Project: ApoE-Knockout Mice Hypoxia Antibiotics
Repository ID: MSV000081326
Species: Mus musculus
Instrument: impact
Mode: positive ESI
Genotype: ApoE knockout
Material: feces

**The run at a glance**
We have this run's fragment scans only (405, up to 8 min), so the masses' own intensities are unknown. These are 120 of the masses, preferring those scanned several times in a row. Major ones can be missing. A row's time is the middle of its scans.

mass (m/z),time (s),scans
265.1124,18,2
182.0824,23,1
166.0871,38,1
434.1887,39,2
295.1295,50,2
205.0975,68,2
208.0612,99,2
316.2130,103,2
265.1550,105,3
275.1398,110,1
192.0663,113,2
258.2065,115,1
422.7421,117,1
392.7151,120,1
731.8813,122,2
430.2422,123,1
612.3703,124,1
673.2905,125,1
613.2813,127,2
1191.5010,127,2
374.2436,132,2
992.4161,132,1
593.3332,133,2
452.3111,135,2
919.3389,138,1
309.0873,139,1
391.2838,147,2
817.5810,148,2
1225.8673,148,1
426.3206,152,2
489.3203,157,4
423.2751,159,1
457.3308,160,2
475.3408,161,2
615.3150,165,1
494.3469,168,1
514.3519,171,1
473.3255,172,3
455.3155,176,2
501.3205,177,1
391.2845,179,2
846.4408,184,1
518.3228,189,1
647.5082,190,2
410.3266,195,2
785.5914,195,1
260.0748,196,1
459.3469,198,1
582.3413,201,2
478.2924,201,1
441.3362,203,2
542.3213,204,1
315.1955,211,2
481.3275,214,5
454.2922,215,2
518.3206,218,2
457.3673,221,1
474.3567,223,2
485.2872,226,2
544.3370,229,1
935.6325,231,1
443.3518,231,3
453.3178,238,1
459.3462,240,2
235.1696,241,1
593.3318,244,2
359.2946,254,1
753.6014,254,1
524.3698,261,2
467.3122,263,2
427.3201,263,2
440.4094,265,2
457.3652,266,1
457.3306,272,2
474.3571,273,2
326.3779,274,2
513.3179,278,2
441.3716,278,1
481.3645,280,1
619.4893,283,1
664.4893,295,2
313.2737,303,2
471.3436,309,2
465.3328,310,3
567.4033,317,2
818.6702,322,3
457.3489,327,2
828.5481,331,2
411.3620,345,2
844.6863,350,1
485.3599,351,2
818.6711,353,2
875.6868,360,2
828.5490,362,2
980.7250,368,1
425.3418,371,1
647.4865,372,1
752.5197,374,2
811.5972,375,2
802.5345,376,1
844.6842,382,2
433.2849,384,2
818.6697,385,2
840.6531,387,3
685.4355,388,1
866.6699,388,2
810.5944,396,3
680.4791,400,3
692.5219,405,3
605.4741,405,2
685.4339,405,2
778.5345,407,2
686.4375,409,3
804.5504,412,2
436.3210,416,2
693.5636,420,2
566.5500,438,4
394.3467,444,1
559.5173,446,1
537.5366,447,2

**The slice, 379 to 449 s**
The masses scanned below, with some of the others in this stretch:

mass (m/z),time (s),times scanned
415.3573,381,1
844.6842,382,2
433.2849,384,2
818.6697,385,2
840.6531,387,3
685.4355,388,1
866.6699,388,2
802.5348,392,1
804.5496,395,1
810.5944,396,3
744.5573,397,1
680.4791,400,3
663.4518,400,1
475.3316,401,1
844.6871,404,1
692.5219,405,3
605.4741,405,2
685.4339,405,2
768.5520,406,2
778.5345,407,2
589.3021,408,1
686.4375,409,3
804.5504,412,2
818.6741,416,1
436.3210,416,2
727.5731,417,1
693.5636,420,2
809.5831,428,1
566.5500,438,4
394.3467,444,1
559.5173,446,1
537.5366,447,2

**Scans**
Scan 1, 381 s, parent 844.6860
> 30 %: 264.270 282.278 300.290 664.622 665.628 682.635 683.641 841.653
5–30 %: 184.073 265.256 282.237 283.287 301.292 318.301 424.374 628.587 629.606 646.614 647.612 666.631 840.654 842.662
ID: Likely formula C48H93NO10 ([M+H]+, ion C48H94NO10+). Likely class: Sphingolipids.
Peak assignments:
  264.270 C18H34N+
  282.278 C18H36NO+
  300.290 C18H38NO2+
  318.301 C18H40NO3+
  424.374 C30H48O+•
  628.587 C38H78NO5+
  629.606 C39H81O5+
  646.614 C42H80NO3+ loss of C6H14O7
  647.612 C46H79O+
  664.622 C42H82NO4+ loss of C6H12O6
  682.635 C42H84NO5+ loss of C6H10O5

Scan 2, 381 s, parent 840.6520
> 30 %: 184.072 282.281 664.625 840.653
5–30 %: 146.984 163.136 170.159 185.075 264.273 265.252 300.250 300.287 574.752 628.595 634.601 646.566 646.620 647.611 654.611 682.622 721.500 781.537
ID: Neutral losses: C6H8O6 to 664.625. No formula scored well. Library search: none.

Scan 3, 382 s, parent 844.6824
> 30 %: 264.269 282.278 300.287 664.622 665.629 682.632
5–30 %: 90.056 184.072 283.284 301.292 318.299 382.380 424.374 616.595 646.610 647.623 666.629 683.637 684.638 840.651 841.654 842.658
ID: Likely formula C48H93NO10 ([M+H]+, ion C48H94NO10+). Likely class: Sphingolipids.
Peak assignments:
  90.056 C3H8NO2+
  264.269 C18H34N+
  282.278 C18H36NO+
  318.299 C18H40NO3+
  616.595 C45H76+•
  646.610 C42H80NO3+ loss of C6H14O7
  664.622 C42H82NO4+ loss of C6H12O6
  665.629 C46H81O2+
  682.632 C42H84NO5+ loss of C6H10O5
  683.637 C46H83O3+
  684.638 C46H84O3+•

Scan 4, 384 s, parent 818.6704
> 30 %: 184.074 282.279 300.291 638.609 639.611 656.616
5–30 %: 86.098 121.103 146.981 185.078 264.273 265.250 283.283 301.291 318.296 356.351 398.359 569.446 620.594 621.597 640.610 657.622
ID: Neutral losses: C6H10O5 to 656.616, C6H12O6 to 638.609. Fragments with one fitting formula: 86.098 C5H12N+. No formula scored well. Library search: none.

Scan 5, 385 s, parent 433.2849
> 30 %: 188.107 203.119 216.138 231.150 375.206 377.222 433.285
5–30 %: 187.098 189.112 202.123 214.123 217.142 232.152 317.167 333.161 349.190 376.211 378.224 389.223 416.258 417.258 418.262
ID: [M+H]+ of C28H36N2O2, probably CCOc1ccc2c(c1)C(C)=CC(C)(C)N2c1cc(OCC)cc2c1NC(C)(C)C=C2C. Likely class: Quinolines and derivatives.
Candidates for C28H36N2O2 [M+H]+, with the chance of each:
  CCOc1ccc2c(c1)C(C)=CC(C)(C)N2c1cc(OCC)cc2c1NC(C)(C)C=C2C: 74%
  CCOc1ccc2c(c1)C(C)=CC(C)(C)N2c1c(OCC)ccc2c1C(C)=CC(C)(C)N2: 4%
  none of these: 22%
Peak assignments:
  187.098 C12H13NO+•
  188.107 C12H14NO+
  202.123 C13H16NO+
  203.119 C12H15N2O+
  214.123 C14H16NO+
  216.138 C14H18NO+
  231.150 C14H19N2O+
  317.167 C21H21N2O+ loss of C7H16O
  333.161 C21H21N2O2+ loss of C7H16
  349.190 C22H25N2O2+ loss of C6H12
  375.206 C24H27N2O2+ loss of C4H10
  377.222 C24H29N2O2+ loss of C4H8
  389.223 C25H29N2O2+ loss of C3H8
  416.258 C28H34NO2+ loss of NH3
  417.258 C27H33N2O2+ loss of CH4
  433.285 C28H37N2O2+ (precursor)

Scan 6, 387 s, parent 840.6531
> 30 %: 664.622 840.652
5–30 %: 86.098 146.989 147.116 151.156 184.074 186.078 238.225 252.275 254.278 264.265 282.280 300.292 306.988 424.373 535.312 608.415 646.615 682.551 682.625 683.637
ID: Lipid HexCer 40:0;O4 (C46H91NO10, [M+Na]+); chains and positions are not fixed. Another ion of the same compound would help confirm this.
Peak assignments:
  86.098 C5H12N+
  147.116 C11H15+
  264.265 C16H35NNa+
  282.280 C18H36NO+
  300.292 C18H38NO2+
  424.373 C30H48O+•
  664.622 C40H83NNaO4+ loss of C6H8O6
  682.551 C36H76NO10+ loss of C10H15Na
  683.637 C44H84NaO3+ loss of C2H7NO7
  840.652 C46H91NNaO10+ (precursor)

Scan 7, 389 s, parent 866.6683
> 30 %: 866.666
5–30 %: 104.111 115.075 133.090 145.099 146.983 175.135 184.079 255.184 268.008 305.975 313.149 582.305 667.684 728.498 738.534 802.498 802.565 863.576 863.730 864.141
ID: Best ion formula, uncertain: C48H93NNaO10+. Another ion of the same compound would help confirm this.

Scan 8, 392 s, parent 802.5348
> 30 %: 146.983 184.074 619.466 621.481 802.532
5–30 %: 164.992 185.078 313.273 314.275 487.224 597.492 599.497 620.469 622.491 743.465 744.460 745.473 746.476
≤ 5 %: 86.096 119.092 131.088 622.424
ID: Composition C44H78NNaO8P+; not identified further. Likely class: Glycerophospholipids.
Peak assignments:
  86.096 C5H12N+
  146.983 C2H5NaO4P+
  164.992 C2H7NaO5P+
  313.273 C19H37O3+
  487.224 C25H37NaO6P+
  622.491 C35H70NNaO4P+ loss of C9H8O4
  743.465 C41H69NaO8P+ loss of C3H9N
  744.460 C40H68NNaO8P+ loss of C4H10
  802.532 C44H78NNaO8P+ (precursor)

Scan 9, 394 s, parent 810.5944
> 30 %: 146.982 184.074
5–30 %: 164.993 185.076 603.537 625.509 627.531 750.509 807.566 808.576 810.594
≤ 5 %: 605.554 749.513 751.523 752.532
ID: Likely formula C46H84NO8P ([M+H]+, ion C46H85NO8P+). Likely class: Glycerophospholipids.
Peak assignments:
  184.074 C5H15NO4P+
  603.537 C39H71O4+
  751.523 C43H76O8P+ loss of C3H9N
  810.594 C46H85NO8P+ (precursor)

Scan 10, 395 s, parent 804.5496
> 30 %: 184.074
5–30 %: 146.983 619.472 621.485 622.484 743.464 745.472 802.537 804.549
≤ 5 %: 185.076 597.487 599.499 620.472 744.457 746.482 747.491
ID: Composition C44H80NNaO8P+; not identified further. Likely class: Glycerophospholipids.
Peak assignments:
  146.983 C2H5NaO4P+
  747.491 C41H73NaO8P+ loss of C3H7N
  804.549 C44H80NNaO8P+ (precursor)

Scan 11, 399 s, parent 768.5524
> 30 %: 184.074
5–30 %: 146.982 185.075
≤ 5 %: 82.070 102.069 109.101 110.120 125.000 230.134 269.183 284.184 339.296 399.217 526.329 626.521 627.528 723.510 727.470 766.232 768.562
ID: Likely formula C43H78NO8P ([M+H]+, ion C43H79NO8P+). Likely class: Glycerophospholipids.
Peak assignments:
  184.074 C5H15NO4P+
  768.562 C43H79NO8P+ (precursor)

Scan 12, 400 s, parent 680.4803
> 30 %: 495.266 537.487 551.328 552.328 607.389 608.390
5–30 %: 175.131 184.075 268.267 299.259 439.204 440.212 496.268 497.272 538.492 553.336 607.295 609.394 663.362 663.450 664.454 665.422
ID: Best ion formula, uncertain: C42H67NO4P+. Likely class: Organic phosphoric acids and derivatives.
Peak assignments:
  439.204 C26H32O4P+
  495.266 C30H40O4P+ loss of C12H27N
  551.328 C34H48O4P+ loss of C8H19N
  552.328 C33H47NO4P+ loss of C9H20
  553.336 C33H48NO4P+•
  607.389 C38H56O4P+ loss of C4H11N
  663.450 C42H64O4P+ loss of NH3
  664.454 C41H63NO4P+ loss of CH4

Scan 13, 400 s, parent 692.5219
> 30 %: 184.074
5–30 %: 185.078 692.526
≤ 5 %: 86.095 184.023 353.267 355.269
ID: [M+H]+ of PC 29:0, C37H74NO8P (rule-based lipid annotation).
Peak assignments:
  184.074 C5H15NO4P+
  692.526 C37H75NO8P+ (precursor)

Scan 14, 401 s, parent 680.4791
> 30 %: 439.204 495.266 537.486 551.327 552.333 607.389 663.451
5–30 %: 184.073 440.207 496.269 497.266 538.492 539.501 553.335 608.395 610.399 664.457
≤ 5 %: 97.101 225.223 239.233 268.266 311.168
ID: [M+NH4]+ of C42H63O4P, probably Tris(2,4-di-tert-butylphenyl)phosphate, CC(C)(C)c1ccc(OP(=O)(Oc2ccc(C(C)(C)C)cc2C(C)(C)C)Oc2ccc(C(C)(C)C)cc2C(C)(C)C)c(C(C)(C)C)c1. Likely class: Organic phosphoric acids and derivatives.
Candidates for C42H63O4P [M+NH4]+, with the chance of each:
  Tris(2,4-di-tert-butylphenyl)phosphate, CC(C)(C)c1ccc(OP(=O)(Oc2ccc(C(C)(C)C)cc2C(C)(C)C)Oc2ccc(C(C)(C)C)cc2C(C)(C)C)c(C(C)(C)C)c1: 78%
  none of these: 22%
Peak assignments:
  184.073 C5H15NO4P+
  268.266 C17H34NO+
  439.204 C26H32O4P+
  495.266 C30H40O4P+ loss of C12H27N
  551.327 C34H48O4P+ loss of C8H19N
  607.389 C38H56O4P+ loss of C4H11N
  610.399 C37H57NO4P+ loss of C5H10
  663.451 C42H64O4P+ loss of NH3

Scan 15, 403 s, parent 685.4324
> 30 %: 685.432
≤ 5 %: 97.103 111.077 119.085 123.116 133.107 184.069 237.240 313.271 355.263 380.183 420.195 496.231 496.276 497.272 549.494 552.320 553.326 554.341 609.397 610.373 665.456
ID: Best ion formula, uncertain: C42H63NaO4P+. Another ion of the same compound would help confirm this.

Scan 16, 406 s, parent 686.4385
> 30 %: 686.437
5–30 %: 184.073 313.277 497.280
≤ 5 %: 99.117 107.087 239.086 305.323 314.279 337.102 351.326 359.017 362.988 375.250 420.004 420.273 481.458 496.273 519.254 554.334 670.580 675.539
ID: A weak lead: PS 30:2, C36H66NO10P, [M+H-H2O]+.

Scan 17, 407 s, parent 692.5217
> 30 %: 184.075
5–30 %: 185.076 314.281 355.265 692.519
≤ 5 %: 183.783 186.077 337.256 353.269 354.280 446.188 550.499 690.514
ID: Lipid: PC 29:0 (C37H74NO8P, [M+H]+).
Peak assignments:
  353.269 C21H37O4+
  355.265 C24H35O2+

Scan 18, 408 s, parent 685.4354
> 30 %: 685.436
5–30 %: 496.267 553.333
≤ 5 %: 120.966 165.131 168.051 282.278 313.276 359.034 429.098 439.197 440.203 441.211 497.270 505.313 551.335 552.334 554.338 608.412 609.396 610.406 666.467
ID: Best ion formula, uncertain: C42H63NaO4P+. Another ion of the same compound would help confirm this.

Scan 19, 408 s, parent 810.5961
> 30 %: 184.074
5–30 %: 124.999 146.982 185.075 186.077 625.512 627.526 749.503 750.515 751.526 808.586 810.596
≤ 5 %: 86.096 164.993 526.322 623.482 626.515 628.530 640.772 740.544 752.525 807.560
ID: Likely formula C46H84NO8P ([M+H]+, ion C46H85NO8P+). Likely class: Glycerophospholipids.
Peak assignments:
  86.096 C5H12N+
  124.999 C2H6O4P+
  184.074 C5H15NO4P+
  628.530 C40H70NO4+ loss of C6H15O4P
  751.526 C43H76O8P+ loss of C3H9N
  752.525 C42H75NO8P+ loss of C4H10
  810.596 C46H85NO8P+ (precursor)

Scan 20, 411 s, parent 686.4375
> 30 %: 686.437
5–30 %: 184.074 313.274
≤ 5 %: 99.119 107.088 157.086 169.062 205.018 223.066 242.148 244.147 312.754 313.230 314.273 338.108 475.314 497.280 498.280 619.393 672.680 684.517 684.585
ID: A weak lead: PS 30:2, C36H66NO10P, [M+H-H2O]+.

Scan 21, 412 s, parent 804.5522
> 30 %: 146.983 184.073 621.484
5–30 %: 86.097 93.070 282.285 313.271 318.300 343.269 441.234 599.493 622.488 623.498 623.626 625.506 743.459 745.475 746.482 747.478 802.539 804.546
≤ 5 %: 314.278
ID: A weak lead: PC 38:7, C46H78NO8P, [M+H]+.
Peak assignments:
  86.097 C5H12N+
  93.070 C7H9+
  184.073 C5H15NO4P+
  318.300 C18H40NO3+
  746.482 C42H69NO8P+ loss of C4H10
  804.546 C46H79NO8P+ (precursor)

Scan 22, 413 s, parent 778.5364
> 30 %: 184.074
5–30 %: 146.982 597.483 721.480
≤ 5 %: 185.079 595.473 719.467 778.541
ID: Likely formula C44H76NO8P ([M+H]+, ion C44H77NO8P+). Likely class: Glycerophospholipids.
Peak assignments:
  184.074 C5H15NO4P+
  721.480 C41H70O8P+ loss of C3H7N
  778.541 C44H77NO8P+ (precursor)

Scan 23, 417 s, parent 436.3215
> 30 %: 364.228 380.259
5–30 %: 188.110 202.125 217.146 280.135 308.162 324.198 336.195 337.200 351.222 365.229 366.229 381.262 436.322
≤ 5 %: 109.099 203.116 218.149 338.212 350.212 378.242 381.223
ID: Neutral losses: C4H8 to 380.259. Tentative formulas, best first: C29H42NO2+ 0.51. The first would be C29H41NO2 as [M+H]+. Under C29H42NO2+: peaks explained: 380.259 C25H34NO2+, 364.228 C24H30NO2+, 338.212 C22H28NO2+, 336.195 C22H26NO2+, 324.198 C21H26NO2+, 280.135 C18H18NO2+. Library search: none.

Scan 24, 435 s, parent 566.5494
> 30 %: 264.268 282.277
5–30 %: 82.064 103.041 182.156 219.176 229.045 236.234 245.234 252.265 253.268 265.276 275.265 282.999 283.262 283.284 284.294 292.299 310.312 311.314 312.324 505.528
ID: [M+H]+ of Cer 18:1;O2/18:0, C36H71NO3 (rule-based lipid annotation). Double-bond positions are not determined.
Peak assignments:
  82.064 C5H8N+
  219.176 C15H23O+
  264.268 C18H34N+
  283.262 C18H35O2+
  284.294 C18H38NO+
  292.299 C20H38N+
  310.312 C20H40NO+
  312.324 C20H42NO+

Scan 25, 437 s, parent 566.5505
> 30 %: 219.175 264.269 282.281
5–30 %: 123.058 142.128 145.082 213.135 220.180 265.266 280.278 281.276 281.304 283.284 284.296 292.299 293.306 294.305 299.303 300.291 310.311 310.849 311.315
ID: Lipid: Cer 18:1;O2/18:0 (C36H71NO3, [M+H]+).
Peak assignments:
  219.175 C15H23O+
  264.269 C18H34N+
  282.281 C18H36NO+
  284.296 C18H38NO+
  292.299 C20H38N+
  300.291 C18H38NO2+
  310.311 C20H40NO+

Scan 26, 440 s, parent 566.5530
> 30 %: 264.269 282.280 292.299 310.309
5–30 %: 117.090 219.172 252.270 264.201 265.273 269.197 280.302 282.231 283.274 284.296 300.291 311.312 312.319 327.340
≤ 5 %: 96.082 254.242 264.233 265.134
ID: Lipid: Cer 36:1;O2 (C36H71NO3, [M+H]+).
Peak assignments:
  96.082 C6H10N+
  117.090 C6H13O2+
  252.270 C17H34N+
  264.233 C17H30NO+
  264.269 C18H34N+
  280.302 C19H38N+
  282.280 C18H36NO+
  284.296 C18H38NO+
  292.299 C20H38N+
  300.291 C18H38NO2+
  310.309 C20H40NO+

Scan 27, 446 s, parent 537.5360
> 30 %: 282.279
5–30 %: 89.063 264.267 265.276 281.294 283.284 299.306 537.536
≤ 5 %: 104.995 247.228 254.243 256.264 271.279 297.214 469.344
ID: [M+H]+ of C34H68N2O2; a weak lead is N-[2-(hexadecanoylamino)ethyl]hexadecanamide, CCCCCCCCCCCCCCCC(=O)NCCNC(=O)CCCCCCCCCCCCCCC or something close to it. Likely class: Fatty Acyls.
Peak assignments:
  256.264 C16H34NO+
  281.294 C18H37N2+
  282.279 C18H36NO+
  299.306 C18H39N2O+
  537.536 C34H69N2O2+ (precursor)

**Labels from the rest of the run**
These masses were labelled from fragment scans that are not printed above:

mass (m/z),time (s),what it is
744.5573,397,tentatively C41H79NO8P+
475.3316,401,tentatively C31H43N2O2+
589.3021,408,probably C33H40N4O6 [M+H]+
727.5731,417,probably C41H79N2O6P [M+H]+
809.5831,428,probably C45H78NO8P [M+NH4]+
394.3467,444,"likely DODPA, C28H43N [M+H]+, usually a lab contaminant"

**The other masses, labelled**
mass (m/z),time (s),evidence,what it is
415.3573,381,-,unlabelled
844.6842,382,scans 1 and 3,probably C48H93NO10 [M+H]+
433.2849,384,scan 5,"likely CCOc1ccc2c(c1)C(C)=CC(C)(C)N2c1cc(OCC)cc2c1NC(C)(C)C=C2C, C28H36N2O2 [M+H]+, usually a lab contaminant"
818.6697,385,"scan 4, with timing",probably [M+H]+ of the molecule that gives 840.6531 (likely HexCer 40:0;O4)
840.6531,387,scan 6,"likely HexCer 40:0;O4, C46H91NO10 [M+Na]+"
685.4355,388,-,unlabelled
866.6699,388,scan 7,tentatively C48H93NNaO10+
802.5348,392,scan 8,C44H78NNaO8P+
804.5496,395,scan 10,C44H80NNaO8P+
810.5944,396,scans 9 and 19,probably C46H84NO8P [M+H]+
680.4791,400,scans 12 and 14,"likely Tris(2,4-di-tert-butylphenyl)phosphate, C42H63O4P [M+NH4]+, usually a lab contaminant"
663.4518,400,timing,"probably [M+H]+ of the molecule that gives 680.4791 (likely Tris(2,4-di-tert-butylphenyl)phosphate), usually a lab contaminant"
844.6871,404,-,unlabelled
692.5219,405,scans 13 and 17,"PC 29:0, C37H74NO8P [M+H]+"
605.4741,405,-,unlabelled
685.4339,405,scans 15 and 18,tentatively C42H63NaO4P+
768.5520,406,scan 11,probably C43H78NO8P [M+H]+
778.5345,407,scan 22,probably C44H76NO8P [M+H]+
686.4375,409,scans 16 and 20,"tentatively PS 30:2, C36H66NO10P [M+H-H2O]+"
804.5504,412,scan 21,"tentatively PC 38:7, C46H78NO8P [M+H]+"
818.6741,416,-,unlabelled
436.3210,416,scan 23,unlabelled
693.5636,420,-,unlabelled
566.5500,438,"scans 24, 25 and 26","Cer 18:1;O2/18:0, C36H71NO3 [M+H]+"
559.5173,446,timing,"probably [M+Na]+ of the molecule that gives 537.5366 (tentatively N-[2-(hexadecanoylamino)ethyl]hexadecanamide or an isomer), usually a lab contaminant"
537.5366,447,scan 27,"tentatively N-[2-(hexadecanoylamino)ethyl]hexadecanamide or an isomer, C34H68N2O2 [M+H]+, usually a lab contaminant"

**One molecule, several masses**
- At 387 s, 2 masses probably come from one molecule, likely HexCer 40:0;O4 (C46H91NO10): 840.6531 [M+Na]+ and 818.6697 [M+H]+.
- At 400 s, 2 masses probably come from one molecule, likely Tris(2,4-di-tert-butylphenyl)phosphate (C42H63O4P), usually a lab contaminant: 680.4791 [M+NH4]+ and 663.4518 [M+H]+.
- At 447 s, 2 masses probably come from one molecule, tentatively N-[2-(hexadecanoylamino)ethyl]hexadecanamide or an isomer (C34H68N2O2), usually a lab contaminant: 537.5366 [M+H]+ and 559.5173 [M+Na]+.